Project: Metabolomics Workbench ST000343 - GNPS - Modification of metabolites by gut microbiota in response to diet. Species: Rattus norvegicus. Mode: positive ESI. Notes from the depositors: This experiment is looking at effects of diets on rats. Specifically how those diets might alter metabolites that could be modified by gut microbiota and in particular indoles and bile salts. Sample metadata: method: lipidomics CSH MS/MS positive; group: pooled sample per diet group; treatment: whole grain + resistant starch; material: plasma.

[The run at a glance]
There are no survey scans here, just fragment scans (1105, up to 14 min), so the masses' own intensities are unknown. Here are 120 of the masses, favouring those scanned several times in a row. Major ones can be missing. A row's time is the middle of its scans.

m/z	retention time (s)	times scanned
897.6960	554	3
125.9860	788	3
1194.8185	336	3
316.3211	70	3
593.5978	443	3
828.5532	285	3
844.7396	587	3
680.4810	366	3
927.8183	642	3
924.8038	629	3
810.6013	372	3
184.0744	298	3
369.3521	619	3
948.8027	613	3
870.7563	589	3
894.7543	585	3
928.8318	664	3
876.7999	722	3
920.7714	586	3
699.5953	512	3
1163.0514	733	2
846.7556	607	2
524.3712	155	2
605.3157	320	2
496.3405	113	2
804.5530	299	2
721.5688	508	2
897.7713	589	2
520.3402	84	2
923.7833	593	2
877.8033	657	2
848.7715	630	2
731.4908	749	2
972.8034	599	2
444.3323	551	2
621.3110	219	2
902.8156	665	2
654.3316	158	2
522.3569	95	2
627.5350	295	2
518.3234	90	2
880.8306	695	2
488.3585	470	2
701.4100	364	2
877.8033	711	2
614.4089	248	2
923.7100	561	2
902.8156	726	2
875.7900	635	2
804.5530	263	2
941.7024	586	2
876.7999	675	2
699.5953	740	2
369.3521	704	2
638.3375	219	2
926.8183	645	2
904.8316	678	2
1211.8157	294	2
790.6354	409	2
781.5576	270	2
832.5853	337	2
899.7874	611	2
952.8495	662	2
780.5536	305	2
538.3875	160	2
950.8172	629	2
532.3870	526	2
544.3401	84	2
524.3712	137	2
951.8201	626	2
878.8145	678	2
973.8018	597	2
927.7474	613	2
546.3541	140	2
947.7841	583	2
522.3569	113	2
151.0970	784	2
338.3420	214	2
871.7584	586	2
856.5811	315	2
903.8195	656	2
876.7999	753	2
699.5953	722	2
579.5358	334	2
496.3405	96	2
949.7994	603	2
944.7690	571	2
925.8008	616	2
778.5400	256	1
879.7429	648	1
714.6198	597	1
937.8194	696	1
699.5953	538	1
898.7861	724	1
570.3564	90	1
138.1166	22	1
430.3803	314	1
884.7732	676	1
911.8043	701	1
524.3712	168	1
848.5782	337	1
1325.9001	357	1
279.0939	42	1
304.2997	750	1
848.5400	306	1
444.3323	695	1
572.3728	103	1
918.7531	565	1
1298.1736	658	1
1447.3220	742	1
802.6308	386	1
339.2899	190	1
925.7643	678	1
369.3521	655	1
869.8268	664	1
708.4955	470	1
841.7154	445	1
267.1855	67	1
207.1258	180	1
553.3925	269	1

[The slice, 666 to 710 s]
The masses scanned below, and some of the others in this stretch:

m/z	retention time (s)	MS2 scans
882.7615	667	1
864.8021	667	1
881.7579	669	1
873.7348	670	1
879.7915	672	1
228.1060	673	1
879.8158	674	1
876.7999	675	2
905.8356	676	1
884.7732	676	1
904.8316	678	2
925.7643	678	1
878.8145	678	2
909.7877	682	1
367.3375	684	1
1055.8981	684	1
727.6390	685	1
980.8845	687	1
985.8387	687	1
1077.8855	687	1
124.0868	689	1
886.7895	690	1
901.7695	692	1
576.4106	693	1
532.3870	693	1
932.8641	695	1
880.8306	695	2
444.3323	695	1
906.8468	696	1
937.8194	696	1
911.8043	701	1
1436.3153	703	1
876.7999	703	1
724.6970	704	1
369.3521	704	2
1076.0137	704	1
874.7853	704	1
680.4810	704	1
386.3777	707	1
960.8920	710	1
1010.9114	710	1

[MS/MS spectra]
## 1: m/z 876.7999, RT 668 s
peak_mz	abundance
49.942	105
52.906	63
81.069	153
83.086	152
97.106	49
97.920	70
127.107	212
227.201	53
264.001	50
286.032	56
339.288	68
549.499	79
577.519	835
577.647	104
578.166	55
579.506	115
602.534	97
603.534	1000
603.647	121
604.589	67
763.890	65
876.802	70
Lipid: TG 52:2 (C55H102O6, [M+NH4]+).
Peaks:
- m/z 83.086 C6H11+
- m/z 339.288 C21H39O3+
- m/z 577.519 C37H69O4+
- m/z 602.534 C35H72NO6+
- m/z 603.534 C39H71O4+
- m/z 876.802 precursor

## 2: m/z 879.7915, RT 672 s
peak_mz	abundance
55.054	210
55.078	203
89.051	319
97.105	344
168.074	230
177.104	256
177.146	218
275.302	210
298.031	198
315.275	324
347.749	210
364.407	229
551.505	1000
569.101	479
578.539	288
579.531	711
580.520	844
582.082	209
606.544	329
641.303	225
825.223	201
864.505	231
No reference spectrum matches. No confident formula.

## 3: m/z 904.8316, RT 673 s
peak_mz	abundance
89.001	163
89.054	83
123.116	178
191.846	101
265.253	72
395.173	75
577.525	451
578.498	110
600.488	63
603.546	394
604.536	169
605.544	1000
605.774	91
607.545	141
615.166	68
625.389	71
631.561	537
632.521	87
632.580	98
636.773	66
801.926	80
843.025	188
Ion formula C57H110NO6+; adduct and structure open.

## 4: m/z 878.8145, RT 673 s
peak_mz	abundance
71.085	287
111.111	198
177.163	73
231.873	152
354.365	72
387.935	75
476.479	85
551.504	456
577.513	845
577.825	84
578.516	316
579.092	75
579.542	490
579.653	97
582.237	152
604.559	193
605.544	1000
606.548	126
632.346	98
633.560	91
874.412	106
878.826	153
[M+NH4]+ of TG 52:1, C55H104O6 (rule-based lipid annotation). Sum composition; the individual chains are not resolved.
Peaks:
- m/z 71.085 C5H11+
- m/z 177.163 C13H21+
- m/z 476.479 C32H62NO+

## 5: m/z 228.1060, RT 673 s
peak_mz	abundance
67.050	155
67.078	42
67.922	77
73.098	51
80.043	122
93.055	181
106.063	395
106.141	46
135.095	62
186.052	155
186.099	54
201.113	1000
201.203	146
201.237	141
Tentative composition C11H18NO2S+. This spectrum alone may not be enough to confirm it. Much of the strong signal is not assigned to this ion.

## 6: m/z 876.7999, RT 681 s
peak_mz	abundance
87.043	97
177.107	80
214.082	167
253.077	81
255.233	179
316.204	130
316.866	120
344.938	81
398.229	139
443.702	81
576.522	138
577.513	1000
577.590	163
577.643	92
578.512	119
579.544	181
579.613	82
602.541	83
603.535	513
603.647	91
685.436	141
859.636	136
Tentative composition C55H106NO6+.

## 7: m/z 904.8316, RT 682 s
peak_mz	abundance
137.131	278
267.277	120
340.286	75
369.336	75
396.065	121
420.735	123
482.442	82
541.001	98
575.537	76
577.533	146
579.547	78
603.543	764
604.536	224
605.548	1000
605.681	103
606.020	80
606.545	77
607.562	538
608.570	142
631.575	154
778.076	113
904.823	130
Ion formula C57H110NO6+; adduct and structure open. Estimated probability 0.92. Likely class: Glycerolipids.
Peaks:
- m/z 137.131 C10H17+
- m/z 369.336 C23H45O3+
- m/z 575.537 C38H71O3+
- m/z 605.548 C39H73O4+
- m/z 606.545 C38H72NO4+
- m/z 607.562 C39H75O4+
- m/z 904.823 precursor

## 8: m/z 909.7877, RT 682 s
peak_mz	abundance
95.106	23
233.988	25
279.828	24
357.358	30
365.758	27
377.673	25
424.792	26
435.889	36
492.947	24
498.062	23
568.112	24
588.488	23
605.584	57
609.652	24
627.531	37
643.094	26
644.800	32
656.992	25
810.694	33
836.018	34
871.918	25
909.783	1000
Tentative composition C57H106NaO6+. Another ion of the same compound would help confirm this.

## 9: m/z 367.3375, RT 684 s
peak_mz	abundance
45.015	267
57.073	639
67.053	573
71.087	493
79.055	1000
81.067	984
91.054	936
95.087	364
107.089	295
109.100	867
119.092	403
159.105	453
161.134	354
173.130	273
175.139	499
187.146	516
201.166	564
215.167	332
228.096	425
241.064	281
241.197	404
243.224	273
Tentative composition C27H43+. This scan alone may not settle the call. Much of the strong signal is not assigned to this ion.

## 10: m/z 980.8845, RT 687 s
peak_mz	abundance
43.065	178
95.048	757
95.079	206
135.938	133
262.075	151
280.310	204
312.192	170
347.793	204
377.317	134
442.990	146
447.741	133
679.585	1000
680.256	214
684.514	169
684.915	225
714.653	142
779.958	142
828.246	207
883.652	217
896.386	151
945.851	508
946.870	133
Ion C60H118NO8+, likely [M+NH4]+ of C60H114O8; structure open. Much of the strong signal is not assigned to this ion.

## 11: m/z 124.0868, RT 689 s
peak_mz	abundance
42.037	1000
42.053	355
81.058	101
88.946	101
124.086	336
Tentative composition C6H10N3+. Much of the strong signal is not assigned to this ion.

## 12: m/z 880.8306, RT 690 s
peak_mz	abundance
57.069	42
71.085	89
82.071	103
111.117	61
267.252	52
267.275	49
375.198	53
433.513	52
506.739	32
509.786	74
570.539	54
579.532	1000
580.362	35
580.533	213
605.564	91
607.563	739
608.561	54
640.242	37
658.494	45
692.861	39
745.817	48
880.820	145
[M+NH4]+ of TG 52:0, C55H106O6 (rule-based lipid annotation).
Peaks:
- m/z 57.069 C4H9+
- m/z 71.085 C5H11+
- m/z 111.117 C8H15+
- m/z 579.532 C37H71O4+
- m/z 607.563 C39H75O4+
- m/z 608.561 C38H74NO4+
- m/z 880.820 precursor

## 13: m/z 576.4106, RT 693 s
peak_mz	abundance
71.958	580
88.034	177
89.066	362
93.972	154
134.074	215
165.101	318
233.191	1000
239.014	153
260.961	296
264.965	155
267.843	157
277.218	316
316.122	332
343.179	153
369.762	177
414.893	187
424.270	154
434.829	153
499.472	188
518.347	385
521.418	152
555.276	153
Tentative composition C30H58NO9+. Much of the strong signal is not assigned to this ion.

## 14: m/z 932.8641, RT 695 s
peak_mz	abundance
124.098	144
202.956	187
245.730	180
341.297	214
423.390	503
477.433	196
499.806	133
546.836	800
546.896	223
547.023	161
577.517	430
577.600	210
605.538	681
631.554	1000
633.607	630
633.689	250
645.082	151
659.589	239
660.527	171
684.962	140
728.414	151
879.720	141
Ion formula C59H114NO6+; adduct and structure open.

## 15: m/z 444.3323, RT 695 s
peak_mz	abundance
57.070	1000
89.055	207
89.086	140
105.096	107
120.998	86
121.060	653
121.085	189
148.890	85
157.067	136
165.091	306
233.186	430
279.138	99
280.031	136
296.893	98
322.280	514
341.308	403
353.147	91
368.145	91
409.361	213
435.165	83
Tentative composition C24H46NO6+. Much of the strong signal is not assigned to this ion.

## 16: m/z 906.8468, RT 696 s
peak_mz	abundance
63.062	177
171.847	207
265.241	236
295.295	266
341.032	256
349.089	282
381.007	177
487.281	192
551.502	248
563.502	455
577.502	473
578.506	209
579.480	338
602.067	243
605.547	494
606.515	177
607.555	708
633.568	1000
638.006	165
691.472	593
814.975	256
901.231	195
Tentative composition C57H112NO6+.

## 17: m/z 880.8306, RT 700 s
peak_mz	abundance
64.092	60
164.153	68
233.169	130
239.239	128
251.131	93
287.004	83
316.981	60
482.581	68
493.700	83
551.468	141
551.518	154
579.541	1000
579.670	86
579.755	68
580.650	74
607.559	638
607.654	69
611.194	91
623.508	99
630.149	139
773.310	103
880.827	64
Tentative composition C55H110NO6+.

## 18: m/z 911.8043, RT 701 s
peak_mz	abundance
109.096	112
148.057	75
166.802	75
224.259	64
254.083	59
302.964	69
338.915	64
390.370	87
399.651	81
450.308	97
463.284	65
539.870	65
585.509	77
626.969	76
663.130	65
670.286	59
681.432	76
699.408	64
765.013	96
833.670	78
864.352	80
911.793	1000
Tentative composition C57H108NaO6+. Another ion of the same compound would help confirm this.

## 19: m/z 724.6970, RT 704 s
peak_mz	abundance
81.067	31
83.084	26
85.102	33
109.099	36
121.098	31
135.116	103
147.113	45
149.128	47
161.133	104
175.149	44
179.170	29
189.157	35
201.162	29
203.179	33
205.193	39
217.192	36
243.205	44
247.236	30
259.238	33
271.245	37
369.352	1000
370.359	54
CE 22:1, C49H86O2, [M+NH4]+; cholesteryl ester by its class-specific fragments.
Peaks:
- m/z 135.116 C10H15+
- m/z 369.352 C27H45+

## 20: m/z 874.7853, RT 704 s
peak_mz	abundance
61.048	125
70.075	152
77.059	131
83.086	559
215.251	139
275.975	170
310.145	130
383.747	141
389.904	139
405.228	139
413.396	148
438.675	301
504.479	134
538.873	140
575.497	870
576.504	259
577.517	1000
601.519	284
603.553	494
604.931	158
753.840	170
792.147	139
Tentative composition C55H104NO6+.

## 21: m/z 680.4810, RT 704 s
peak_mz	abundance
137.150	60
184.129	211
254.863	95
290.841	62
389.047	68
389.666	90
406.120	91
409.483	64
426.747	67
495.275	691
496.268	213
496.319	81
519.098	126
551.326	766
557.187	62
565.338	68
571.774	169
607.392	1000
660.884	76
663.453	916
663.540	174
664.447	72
Tentative composition C42H67NO4P+.

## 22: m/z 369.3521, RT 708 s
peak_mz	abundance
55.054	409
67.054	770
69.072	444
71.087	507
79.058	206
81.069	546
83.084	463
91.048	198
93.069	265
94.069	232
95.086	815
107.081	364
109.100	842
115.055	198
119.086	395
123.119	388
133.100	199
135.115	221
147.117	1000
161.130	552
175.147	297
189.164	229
Ion formula C27H45+; adduct and structure open. This scan alone may not settle the call. Estimated probability 0.96.
Peaks:
- m/z 55.054 C4H7+
- m/z 67.054 C5H7+
- m/z 81.069 C6H9+
- m/z 93.069 C7H9+
- m/z 95.086 C7H11+
- m/z 109.100 C8H13+
- m/z 119.086 C9H11+
- m/z 147.117 C11H15+
- m/z 175.147 C13H19+
- m/z 189.164 C14H21+

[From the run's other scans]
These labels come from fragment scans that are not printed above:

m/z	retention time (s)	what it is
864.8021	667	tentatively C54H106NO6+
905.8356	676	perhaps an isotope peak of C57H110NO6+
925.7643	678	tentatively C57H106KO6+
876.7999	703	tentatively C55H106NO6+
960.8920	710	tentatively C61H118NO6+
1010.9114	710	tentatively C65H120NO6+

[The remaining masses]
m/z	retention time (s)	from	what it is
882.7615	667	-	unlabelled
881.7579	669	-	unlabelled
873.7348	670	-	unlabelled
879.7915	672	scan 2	unlabelled
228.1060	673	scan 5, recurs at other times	tentatively C11H18NO2S+ (the spectrum may be mixed) (perhaps background, or a peak's tail)
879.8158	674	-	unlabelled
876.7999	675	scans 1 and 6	TG 52:2, C55H102O6 [M+NH4]+
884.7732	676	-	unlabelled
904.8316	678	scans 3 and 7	probably C57H110NO6+
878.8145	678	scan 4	TG 52:1, C55H104O6 [M+NH4]+
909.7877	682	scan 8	tentatively C57H106NaO6+
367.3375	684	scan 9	tentatively C27H43+ (the spectrum may be mixed)
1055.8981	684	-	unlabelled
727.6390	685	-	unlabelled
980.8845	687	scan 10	probably C60H114O8 [M+NH4]+ (the spectrum may be mixed)
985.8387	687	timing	probably [M+Na]+ of the molecule that gives 980.8845 (C60H114O8)
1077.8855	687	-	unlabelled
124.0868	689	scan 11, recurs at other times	tentatively C6H10N3+ (the spectrum may be mixed) (perhaps background, or a peak's tail)
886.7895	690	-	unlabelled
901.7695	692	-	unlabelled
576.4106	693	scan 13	tentatively C30H58NO9+ (the spectrum may be mixed)
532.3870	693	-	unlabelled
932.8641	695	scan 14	probably C59H114NO6+
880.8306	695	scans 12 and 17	TG 52:0, C55H106O6 [M+NH4]+
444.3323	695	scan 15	tentatively C24H46NO6+ (the spectrum may be mixed)
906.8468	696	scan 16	tentatively C57H112NO6+
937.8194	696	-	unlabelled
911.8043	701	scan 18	tentatively C57H108NaO6+
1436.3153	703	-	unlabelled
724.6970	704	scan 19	CE 22:1, C49H86O2 [M+NH4]+
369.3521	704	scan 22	probably C27H45+
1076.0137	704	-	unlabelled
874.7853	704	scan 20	tentatively C55H104NO6+
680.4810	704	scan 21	tentatively C42H67NO4P+
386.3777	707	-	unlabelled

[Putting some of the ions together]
- At 687 s, 2 masses probably come from one molecule, C60H114O8: 980.8845 [M+NH4]+ and 985.8387 [M+Na]+.